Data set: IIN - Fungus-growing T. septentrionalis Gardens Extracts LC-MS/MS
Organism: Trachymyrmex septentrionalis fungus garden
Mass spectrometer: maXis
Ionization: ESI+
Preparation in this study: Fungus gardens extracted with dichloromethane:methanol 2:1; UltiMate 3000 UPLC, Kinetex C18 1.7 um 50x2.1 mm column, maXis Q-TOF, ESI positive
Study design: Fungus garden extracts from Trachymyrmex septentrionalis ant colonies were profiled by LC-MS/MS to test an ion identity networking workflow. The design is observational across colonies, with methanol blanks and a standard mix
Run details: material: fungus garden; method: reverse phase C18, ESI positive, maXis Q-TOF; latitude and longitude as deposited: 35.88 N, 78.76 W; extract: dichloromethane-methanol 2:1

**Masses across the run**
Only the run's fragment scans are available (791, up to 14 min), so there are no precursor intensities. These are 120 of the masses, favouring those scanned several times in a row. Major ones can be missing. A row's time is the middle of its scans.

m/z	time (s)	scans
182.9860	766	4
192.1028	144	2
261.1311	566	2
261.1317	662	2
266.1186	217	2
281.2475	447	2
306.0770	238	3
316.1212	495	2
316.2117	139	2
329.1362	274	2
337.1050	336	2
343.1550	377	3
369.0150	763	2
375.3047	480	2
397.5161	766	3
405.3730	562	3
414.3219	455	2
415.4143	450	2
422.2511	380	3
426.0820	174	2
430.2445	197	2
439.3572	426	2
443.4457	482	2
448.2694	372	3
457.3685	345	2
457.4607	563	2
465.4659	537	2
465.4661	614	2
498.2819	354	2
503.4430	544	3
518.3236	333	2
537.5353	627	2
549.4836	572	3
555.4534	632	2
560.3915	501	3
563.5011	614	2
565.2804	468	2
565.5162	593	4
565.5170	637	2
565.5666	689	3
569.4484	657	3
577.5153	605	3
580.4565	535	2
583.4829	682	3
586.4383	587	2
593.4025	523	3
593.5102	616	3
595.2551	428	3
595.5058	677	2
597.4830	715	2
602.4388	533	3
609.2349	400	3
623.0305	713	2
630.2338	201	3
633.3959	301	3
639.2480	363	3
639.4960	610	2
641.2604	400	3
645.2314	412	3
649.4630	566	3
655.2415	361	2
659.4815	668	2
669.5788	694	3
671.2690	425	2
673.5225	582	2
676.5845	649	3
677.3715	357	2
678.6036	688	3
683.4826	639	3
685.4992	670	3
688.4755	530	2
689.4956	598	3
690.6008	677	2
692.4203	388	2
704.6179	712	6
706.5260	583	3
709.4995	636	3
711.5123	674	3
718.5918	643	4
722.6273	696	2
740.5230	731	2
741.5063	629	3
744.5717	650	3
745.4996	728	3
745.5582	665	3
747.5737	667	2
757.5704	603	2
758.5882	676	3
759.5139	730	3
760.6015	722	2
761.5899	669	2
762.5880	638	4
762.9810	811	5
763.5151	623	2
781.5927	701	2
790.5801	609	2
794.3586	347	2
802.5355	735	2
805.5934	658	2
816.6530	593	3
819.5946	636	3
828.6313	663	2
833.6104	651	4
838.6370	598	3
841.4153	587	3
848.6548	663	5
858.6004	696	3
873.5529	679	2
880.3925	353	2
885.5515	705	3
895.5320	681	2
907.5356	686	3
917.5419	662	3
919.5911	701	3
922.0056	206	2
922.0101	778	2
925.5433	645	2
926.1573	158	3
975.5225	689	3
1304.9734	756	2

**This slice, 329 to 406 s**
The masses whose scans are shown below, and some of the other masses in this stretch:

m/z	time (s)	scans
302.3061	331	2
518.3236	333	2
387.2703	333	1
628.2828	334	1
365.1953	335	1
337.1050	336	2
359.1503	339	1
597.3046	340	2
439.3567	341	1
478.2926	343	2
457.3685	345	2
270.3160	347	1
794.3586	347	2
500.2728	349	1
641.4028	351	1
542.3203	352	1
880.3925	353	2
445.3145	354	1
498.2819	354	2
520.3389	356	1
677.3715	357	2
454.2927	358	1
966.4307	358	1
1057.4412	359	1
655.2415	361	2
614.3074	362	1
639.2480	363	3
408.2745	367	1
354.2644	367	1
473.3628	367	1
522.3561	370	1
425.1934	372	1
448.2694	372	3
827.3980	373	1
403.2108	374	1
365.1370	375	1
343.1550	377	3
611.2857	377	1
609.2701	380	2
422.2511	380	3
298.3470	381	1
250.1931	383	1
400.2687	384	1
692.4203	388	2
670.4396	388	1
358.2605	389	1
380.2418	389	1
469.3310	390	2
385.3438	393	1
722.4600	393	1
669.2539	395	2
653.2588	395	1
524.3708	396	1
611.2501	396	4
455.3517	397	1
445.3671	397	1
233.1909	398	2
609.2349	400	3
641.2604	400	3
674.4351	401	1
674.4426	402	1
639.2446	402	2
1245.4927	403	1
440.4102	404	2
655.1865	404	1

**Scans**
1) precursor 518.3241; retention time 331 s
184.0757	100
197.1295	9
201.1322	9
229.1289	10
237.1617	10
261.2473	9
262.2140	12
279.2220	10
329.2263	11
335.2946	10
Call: Ion formula probably C26H49NO7P+. Class: Glycerophospholipids.
Fragment ions: 184.0757 = C12H10NO+; 197.1295 = C8H22O3P+; 329.2263 = C18H34O3P+; 335.2946 = C22H39O2+

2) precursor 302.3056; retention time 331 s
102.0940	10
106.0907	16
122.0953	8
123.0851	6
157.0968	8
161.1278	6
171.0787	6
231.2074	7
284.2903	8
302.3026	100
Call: Ion formula probably C18H40NO2+.

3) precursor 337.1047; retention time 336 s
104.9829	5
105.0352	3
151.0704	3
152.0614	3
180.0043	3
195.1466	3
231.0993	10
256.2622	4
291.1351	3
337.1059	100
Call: The ion is C18H18NaO5+. A better scan would help confirm this.

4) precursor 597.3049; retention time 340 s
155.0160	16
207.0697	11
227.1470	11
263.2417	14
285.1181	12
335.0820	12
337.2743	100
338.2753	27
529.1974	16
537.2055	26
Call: Ion formula probably C27H50O12P+. A better scan would help confirm this.

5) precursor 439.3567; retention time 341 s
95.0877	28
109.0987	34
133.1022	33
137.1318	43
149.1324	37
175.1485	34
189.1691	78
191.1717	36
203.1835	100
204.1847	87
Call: The ion is C30H47O2+. Some main peaks are unassigned, so the spectrum may be mixed.

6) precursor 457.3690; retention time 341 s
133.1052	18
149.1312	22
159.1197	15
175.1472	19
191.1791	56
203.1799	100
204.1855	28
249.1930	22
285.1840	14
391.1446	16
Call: The ion is C30H49O3+.

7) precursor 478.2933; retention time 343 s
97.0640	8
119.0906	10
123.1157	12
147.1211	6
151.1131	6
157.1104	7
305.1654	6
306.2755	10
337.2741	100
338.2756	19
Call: Lipid: LPE 18:2 (C23H44NO7P, [M+H]+).
Fragment ions: 97.0640 = C6H9O+; 123.1157 = C9H15+; 337.2741 = C21H37O3+

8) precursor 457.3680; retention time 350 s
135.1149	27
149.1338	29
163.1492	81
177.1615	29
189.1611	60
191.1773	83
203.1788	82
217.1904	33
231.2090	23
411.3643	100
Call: The ion is C30H49O3+. A better scan would help confirm this. Some main peaks are unassigned, so the spectrum may be mixed.

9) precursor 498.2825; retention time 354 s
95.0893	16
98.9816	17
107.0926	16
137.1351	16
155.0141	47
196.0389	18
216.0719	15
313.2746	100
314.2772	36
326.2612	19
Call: A weak lead: LPS 16:0, C22H44NO9P, [M+H]+.
Fragment ions: 313.2746 = C19H37O3+

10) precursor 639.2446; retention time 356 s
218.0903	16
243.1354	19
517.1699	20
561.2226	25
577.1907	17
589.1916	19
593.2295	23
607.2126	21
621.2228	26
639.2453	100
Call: Ion formula probably C35H35N4O8+. A better scan would help confirm this.
Fragment ions: 243.1354 = C11H19N2O4+; 517.1699 = C27H25N4O7+; 561.2226 = C31H33N2O8+; 639.2453 = C35H35N4O8+ precursor

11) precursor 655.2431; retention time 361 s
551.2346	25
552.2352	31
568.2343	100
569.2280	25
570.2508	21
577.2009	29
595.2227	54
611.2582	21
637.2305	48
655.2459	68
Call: Precursor loses H2O to 637.2305, C2H4O2 to 595.2227. Ranked ion formulas (unconfirmed): C34H42BrF2N4O2+ 0.51; C40H35N2O7+ 0.32. The first would be C34H41BrF2N4O2 as [M+H]+. If C34H42BrF2N4O2+: assigned ions: 637.2305 C34H40BrF2N4O+, 611.2582 C33H42BrF2N4+, 595.2227 C32H38BrF2N4+. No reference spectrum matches.

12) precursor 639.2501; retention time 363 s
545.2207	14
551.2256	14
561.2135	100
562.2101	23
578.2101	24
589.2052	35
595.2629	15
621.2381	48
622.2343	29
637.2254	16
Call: Ion formula probably C35H35N4O8+. A better scan would help confirm this.
Fragment ions: 561.2135 = C33H29N4O5+; 589.2052 = C34H29N4O6+; 621.2381 = C35H33N4O7+
Candidates for C35H34N4O8 [M+H]+, with the chance of each: 0.07 C=Cc1c(C)c2cc3nc(c4c5[nH]c(cc6nc(cc1[nH]2)C(C)(O)C6(O)CC)c(C)c5C(=O)C4(O)C(=O)OC)C(C=CC(=O)O)=C3C (in silico); 0.04 CCC1=C(C)c2cc3[nH]c(cc4nc(c5c6[nH]c(cc1n2)c(C)c6C(=O)C5(O)C(=O)OC)C(C=CC(=O)O)=C4C)c(C)c3C(O)CO (in silico); 0.89 something else

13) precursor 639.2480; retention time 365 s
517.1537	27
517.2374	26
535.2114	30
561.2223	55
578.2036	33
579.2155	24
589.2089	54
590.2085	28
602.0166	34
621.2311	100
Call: Ion formula probably C35H35N4O8+. A better scan would help confirm this.
Fragment ions: 561.2223 = C31H33N2O8+; 579.2155 = C34H31N2O7+; 589.2089 = C34H29N4O6+; 621.2311 = C35H33N4O7+

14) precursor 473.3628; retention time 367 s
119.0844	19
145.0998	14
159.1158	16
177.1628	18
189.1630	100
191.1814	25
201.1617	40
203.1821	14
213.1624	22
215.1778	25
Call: C30H49O4+; most likely C30H48O4 as [M+H]+. No structure assigned. Class: Prenol lipids.
Fragment ions: 119.0844 = C9H11+; 145.0998 = C11H13+; 159.1158 = C12H15+; 177.1628 = C13H21+; 189.1630 = C14H21+; 213.1624 = C16H21+; 215.1778 = C16H23+

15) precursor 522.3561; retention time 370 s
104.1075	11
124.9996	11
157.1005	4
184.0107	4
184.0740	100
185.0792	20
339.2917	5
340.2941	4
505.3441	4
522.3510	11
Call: LPC 18:1, C26H52NO7P, [M+H]+; lysophosphatidylcholine by its class-specific fragments. Double-bond position and branching are not determined.
Fragment ions: 104.1075 = C5H14NO+; 124.9996 = C2H6O4P+; 157.1005 = C12H13+; 522.3510 = C26H53NO7P+ precursor

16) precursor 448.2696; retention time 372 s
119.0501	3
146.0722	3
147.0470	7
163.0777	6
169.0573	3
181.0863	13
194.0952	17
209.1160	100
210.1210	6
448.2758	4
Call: Ion formula probably C25H38NO6+.
Fragment ions: 181.0863 = C10H13O3+; 194.0952 = C14H12N+; 209.1160 = C12H17O3+

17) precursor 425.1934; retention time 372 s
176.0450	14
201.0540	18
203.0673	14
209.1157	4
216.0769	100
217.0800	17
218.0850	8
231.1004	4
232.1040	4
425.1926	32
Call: C23H30NaO6+; most likely C23H30O6 as [M+Na]+. No structure assigned. Class: Benzene and substituted derivatives.
Fragment ions: 201.0540 = C12H9O3+; 203.0673 = C10H12NaO3+; 425.1926 = C23H30NaO6+ precursor
Candidates for C23H30O6 [M+Na]+, with the chance of each: 0.48 C=CCc1cc(OC)c(OC(C)Cc2cc(OC)c(OC)c(OC)c2)c(OC)c1; 0.09 C=CCc1cc(OC)c(OC(C)C(OCC)c2ccc(O)c(OC)c2)c(OC)c1; 0.43 something else

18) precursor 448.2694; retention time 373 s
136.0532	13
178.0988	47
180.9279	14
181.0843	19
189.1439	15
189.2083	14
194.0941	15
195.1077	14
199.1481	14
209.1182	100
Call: Ion formula probably C25H38NO6+.
Fragment ions: 181.0843 = C10H13O3+; 199.1481 = C15H19+; 209.1182 = C12H17O3+

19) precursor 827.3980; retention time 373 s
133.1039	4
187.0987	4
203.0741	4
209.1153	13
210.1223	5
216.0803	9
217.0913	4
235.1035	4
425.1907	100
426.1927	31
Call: Appears at about the same time as scan 17, and the two masses fit one molecule, C23H30O6, as [M+Na]+ there and [2M+Na]+ here. So this ion is probably C46H60NaO12+.

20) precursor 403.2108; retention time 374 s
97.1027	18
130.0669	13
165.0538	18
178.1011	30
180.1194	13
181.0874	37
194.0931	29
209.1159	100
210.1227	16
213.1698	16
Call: Comes out with scan 17, and the two masses fit one molecule, C23H30O6, as [M+Na]+ there and [M+H]+ here. [M+H]+ of C23H30O6; best candidate, uncertain: C=CCc1cc(OC)c(OC(C)Cc2cc(OC)c(OC)c(OC)c2)c(OC)c1.

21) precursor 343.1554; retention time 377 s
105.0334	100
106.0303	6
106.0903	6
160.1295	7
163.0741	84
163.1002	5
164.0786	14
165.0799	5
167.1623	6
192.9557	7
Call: [M+H]+ of C20H22O5; a weak lead is Di(propylene glycol) dibenzoate, CC(COCC(C)OC(=O)c1ccccc1)OC(=O)c1ccccc1 or something close to it. A better scan would help confirm this.
Fragment ions: 105.0334 = C7H5O+; 163.0741 = C10H11O2+
Candidates for C20H22O5 [M+H]+, with the chance of each: 0.39 Di(propylene glycol) dibenzoate, CC(COCC(C)OC(=O)c1ccccc1)OC(=O)c1ccccc1; 0.10 3-(2-benzoyloxypropoxy)propyl benzoate, CC(COCCCOC(=O)c1ccccc1)OC(=O)c1ccccc1; 0.10 2-(2-benzoyloxypropoxy)propyl benzoate, CC(COC(=O)c1ccccc1)OCC(C)OC(=O)c1ccccc1; 0.09 3-(3-benzoyloxypropoxy)propyl benzoate, O=C(OCCCOCCCOC(=O)c1ccccc1)c1ccccc1; 0.32 something else

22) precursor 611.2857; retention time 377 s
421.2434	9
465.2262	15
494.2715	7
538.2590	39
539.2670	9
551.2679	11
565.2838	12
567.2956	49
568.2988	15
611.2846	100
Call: C35H39N4O6+; most likely C35H38N4O6 as [M+H]+. No structure assigned. Class: Tetrapyrroles and derivatives.
Fragment ions: 494.2715 = C33H36NO3+; 538.2590 = C34H36NO5+; 539.2670 = C32H35N4O4+; 551.2679 = C33H35N4O4+; 565.2838 = C34H37N4O4+; 567.2956 = C34H39N4O4+; 611.2846 = C35H39N4O6+ precursor

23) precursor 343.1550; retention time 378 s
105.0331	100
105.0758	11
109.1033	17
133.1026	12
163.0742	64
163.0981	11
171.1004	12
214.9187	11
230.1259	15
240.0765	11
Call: [M+H]+ of C20H22O5; best candidate, uncertain: Di(propylene glycol) dibenzoate, CC(COCC(C)OC(=O)c1ccccc1)OC(=O)c1ccccc1.
Fragment ions: 105.0331 = C7H5O+; 163.0742 = C10H11O2+; 171.1004 = C9H15O3+
Candidates for C20H22O5 [M+H]+, with the chance of each: 0.56 Di(propylene glycol) dibenzoate, CC(COCC(C)OC(=O)c1ccccc1)OC(=O)c1ccccc1; 0.13 3-(2-benzoyloxypropoxy)propyl benzoate, CC(COCCCOC(=O)c1ccccc1)OC(=O)c1ccccc1; 0.11 2-(2-benzoyloxypropoxy)propyl benzoate, CC(COC(=O)c1ccccc1)OCC(C)OC(=O)c1ccccc1; 0.10 3-(3-benzoyloxypropoxy)propyl benzoate, O=C(OCCCOCCCOC(=O)c1ccccc1)c1ccccc1; 0.10 something else

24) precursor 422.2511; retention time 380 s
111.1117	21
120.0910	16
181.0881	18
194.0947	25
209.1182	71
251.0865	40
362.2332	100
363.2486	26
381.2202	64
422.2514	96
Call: Ion formula probably C21H37NNaO6+. Another ion of the same compound would help confirm this.
Fragment ions: 209.1182 = C12H17O3+; 362.2332 = C21H32NO4+; 363.2486 = C20H36NaO4+; 422.2514 = C21H37NNaO6+ precursor

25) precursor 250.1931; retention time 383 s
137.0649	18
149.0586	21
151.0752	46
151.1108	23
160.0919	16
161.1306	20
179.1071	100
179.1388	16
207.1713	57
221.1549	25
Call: No formula scored well. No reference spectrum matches.

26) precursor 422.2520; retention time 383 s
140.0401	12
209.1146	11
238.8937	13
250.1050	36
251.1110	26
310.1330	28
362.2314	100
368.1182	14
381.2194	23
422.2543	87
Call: Ion formula probably C21H37NNaO6+. Another ion of the same compound would help confirm this.
Fragment ions: 209.1146 = C10H18NaO3+; 250.1050 = C11H17NNaO4+; 422.2543 = C21H37NNaO6+ precursor

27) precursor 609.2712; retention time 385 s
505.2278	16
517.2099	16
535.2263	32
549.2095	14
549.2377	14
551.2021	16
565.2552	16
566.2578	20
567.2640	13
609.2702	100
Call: Precursor loses C2H2O to 567.2640. No formula scored well. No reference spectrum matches.

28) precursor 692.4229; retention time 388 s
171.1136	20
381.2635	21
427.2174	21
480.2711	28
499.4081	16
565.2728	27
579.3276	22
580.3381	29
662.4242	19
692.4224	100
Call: Ion formula probably C33H59N5NaO9+. Another ion of the same compound would help confirm this.

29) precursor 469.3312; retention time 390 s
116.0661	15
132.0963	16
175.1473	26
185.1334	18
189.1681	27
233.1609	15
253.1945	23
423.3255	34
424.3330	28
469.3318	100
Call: The ion is C30H45O4+.

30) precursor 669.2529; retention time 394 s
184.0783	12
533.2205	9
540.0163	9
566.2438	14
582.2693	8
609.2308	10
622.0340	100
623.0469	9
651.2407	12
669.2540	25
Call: Precursor loses H2O to 651.2407, C2H4O2 to 609.2308. No formula scored well. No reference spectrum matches.

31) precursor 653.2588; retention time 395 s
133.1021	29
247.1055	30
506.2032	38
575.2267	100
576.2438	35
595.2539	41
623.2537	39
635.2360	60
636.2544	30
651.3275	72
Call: Low-mass fragments fit 133.1021 C10H13+. No formula scored well. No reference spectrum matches.

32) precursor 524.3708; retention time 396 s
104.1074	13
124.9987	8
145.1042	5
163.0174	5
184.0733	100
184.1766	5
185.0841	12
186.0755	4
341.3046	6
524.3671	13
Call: [M+H]+ of LPC 18:0, C26H54NO7P (rule-based lipid annotation). The spectrum gives chain length, not branching or attachment site.
Fragment ions: 104.1074 = C5H14NO+; 124.9987 = C2H6O4P+; 184.0733 = C5H15NO4P+; 186.0755 = C8H12NO4+; 341.3046 = C21H41O3+; 524.3671 = C26H55NO7P+ precursor

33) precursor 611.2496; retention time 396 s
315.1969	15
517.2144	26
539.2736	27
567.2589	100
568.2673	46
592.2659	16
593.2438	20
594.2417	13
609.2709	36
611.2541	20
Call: Ion formula probably C34H35N4O7+.
Fragment ions: 315.1969 = C20H27O3+; 517.2144 = C33H29N2O4+; 567.2589 = C33H35N4O5+; 593.2438 = C34H33N4O6+; 611.2541 = C34H35N4O7+ precursor

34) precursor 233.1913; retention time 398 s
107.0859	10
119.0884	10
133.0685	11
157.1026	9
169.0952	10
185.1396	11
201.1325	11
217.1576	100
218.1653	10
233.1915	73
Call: C16H25O+; most likely C16H24O as [M+H]+. No structure assigned. A better scan would help confirm this.
Fragment ions: 107.0859 = C8H11+; 217.1576 = C15H21O+; 233.1915 = C16H25O+ precursor

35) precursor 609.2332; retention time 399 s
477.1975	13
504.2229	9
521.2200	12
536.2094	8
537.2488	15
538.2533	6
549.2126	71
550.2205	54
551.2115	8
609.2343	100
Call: Precursor loses C2H4O2 to 549.2126. No formula scored well. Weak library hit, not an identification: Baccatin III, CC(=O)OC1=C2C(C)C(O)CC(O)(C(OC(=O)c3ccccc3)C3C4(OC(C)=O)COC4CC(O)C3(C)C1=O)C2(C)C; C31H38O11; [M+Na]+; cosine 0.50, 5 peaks.

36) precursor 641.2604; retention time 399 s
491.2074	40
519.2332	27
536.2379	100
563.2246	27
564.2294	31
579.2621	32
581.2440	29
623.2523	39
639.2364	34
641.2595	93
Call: Ion formula probably C35H37N4O8+.
Fragment ions: 519.2332 = C31H35O7+; 536.2379 = C29H34N3O7+; 564.2294 = C30H34N3O8+; 579.2621 = C34H35N4O5+; 581.2440 = C33H33N4O6+; 623.2523 = C35H35N4O7+; 641.2595 = C35H37N4O8+ precursor

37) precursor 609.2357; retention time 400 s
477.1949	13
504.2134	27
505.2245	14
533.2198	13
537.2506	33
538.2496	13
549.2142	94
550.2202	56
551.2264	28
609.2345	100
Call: Precursor loses C2H4O2 to 549.2142, C5H8O4 to 477.1949. No formula scored well. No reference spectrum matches.

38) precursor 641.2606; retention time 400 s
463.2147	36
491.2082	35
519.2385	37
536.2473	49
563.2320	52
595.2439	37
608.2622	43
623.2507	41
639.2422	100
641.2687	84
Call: Precursor loses H2O to 623.2507. No formula scored well. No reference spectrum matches.

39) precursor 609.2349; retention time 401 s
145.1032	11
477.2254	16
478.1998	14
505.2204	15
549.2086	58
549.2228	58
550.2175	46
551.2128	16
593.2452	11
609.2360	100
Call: Formula C33H34F2N2O7 ([M+H]+), rings plus double bonds: 17. No structure assigned.
Fragment ions: 145.1032 = C8H14FO+; 549.2086 = C32H31F2O6+; 549.2228 = C31H31F2N2O5+; 609.2360 = C33H35F2N2O7+ precursor

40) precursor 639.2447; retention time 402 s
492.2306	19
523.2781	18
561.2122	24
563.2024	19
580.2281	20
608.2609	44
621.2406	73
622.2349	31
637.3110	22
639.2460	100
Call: Ion formula probably C35H35N4O8+.

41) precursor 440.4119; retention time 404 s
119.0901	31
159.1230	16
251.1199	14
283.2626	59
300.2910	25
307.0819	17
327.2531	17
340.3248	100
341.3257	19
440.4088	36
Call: Ion formula probably C27H54NO3+. A better scan would help confirm this. Some main peaks are unassigned, so the spectrum may be mixed.

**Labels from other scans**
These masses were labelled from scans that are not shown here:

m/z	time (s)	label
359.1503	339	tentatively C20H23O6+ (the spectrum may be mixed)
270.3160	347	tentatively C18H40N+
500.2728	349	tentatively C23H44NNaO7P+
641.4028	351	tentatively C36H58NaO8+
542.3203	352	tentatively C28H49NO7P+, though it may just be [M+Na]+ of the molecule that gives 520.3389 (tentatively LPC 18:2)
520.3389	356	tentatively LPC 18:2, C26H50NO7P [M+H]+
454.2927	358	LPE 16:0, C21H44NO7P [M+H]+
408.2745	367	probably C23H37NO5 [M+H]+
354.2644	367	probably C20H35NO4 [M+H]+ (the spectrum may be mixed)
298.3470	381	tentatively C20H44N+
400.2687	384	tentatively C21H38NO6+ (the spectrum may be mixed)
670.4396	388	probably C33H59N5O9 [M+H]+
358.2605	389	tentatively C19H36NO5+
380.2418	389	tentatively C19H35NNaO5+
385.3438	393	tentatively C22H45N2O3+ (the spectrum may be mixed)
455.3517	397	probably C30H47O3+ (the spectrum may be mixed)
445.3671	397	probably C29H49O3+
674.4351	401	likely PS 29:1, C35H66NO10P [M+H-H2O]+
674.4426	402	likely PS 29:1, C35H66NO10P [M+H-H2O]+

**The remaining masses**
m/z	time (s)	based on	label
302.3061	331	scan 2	tentatively C18H40NO2+
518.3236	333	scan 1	tentatively C26H49NO7P+
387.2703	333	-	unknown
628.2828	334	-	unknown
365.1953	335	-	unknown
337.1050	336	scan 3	probably C18H18NaO5+
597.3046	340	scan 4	tentatively C27H50O12P+
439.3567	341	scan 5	probably C30H47O2+ (the spectrum may be mixed)
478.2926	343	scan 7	LPE 18:2, C23H44NO7P [M+H]+
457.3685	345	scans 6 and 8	probably C30H49O3+
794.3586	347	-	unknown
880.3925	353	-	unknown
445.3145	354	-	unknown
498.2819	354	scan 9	tentatively LPS 16:0, C22H44NO9P [M+H]+
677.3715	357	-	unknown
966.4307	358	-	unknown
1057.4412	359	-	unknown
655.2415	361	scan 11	unknown
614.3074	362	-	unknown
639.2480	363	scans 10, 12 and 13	tentatively C35H35N4O8+
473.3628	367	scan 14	probably C30H48O4 [M+H]+
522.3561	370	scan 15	LPC 18:1, C26H52NO7P [M+H]+
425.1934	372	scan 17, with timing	probably [M+Na]+ of the molecule that gives 403.2108 (C23H30O6)
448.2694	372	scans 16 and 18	tentatively C25H38NO6+
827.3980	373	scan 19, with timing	probably [2M+Na]+ of the molecule that gives 403.2108 (C23H30O6)
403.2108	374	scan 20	tentatively C=CCc1cc(OC)c(OC(C)Cc2cc(OC)c(OC)c(OC)c2)c(OC)c1, C23H30O6 [M+H]+
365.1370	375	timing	probably [M+Na]+ of the molecule that gives 343.1550 (tentatively Di(propylene glycol) dibenzoate or an isomer), usually a lab contaminant
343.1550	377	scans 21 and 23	tentatively Di(propylene glycol) dibenzoate or an isomer, C20H22O5 [M+H]+, usually a lab contaminant
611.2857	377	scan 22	probably C35H38N4O6 [M+H]+
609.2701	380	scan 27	unknown
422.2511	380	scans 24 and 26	tentatively C21H37NNaO6+
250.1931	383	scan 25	unknown
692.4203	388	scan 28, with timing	probably [M+Na]+ of the molecule that gives 670.4396 (C33H59N5O9)
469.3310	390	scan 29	probably C30H45O4+
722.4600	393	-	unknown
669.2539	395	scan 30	unknown
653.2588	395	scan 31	unknown
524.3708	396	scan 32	LPC 18:0, C26H54NO7P [M+H]+
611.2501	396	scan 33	tentatively C34H35N4O7+
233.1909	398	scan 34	probably C16H24O [M+H]+
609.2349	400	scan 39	probably C33H34F2N2O7 [M+H]+
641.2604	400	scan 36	tentatively C35H37N4O8+
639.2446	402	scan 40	tentatively C35H35N4O8+
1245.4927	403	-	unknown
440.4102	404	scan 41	tentatively C27H54NO3+ (the spectrum may be mixed)
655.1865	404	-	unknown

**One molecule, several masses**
- At 374 s, 3 masses probably come from one molecule, tentatively C=CCc1cc(OC)c(OC(C)Cc2cc(OC)c(OC)c(OC)c2)c(OC)c1 (C23H30O6): 403.2108 [M+H]+, 425.1934 [M+Na]+ and 827.3980 [2M+Na]+.
- At 377 s, 2 masses probably come from one molecule, tentatively Di(propylene glycol) dibenzoate or an isomer (C20H22O5), usually a lab contaminant: 343.1550 [M+H]+ and 365.1370 [M+Na]+.
- At 388 s, 2 masses probably come from one molecule, C33H59N5O9: 670.4396 [M+H]+ and 692.4203 [M+Na]+.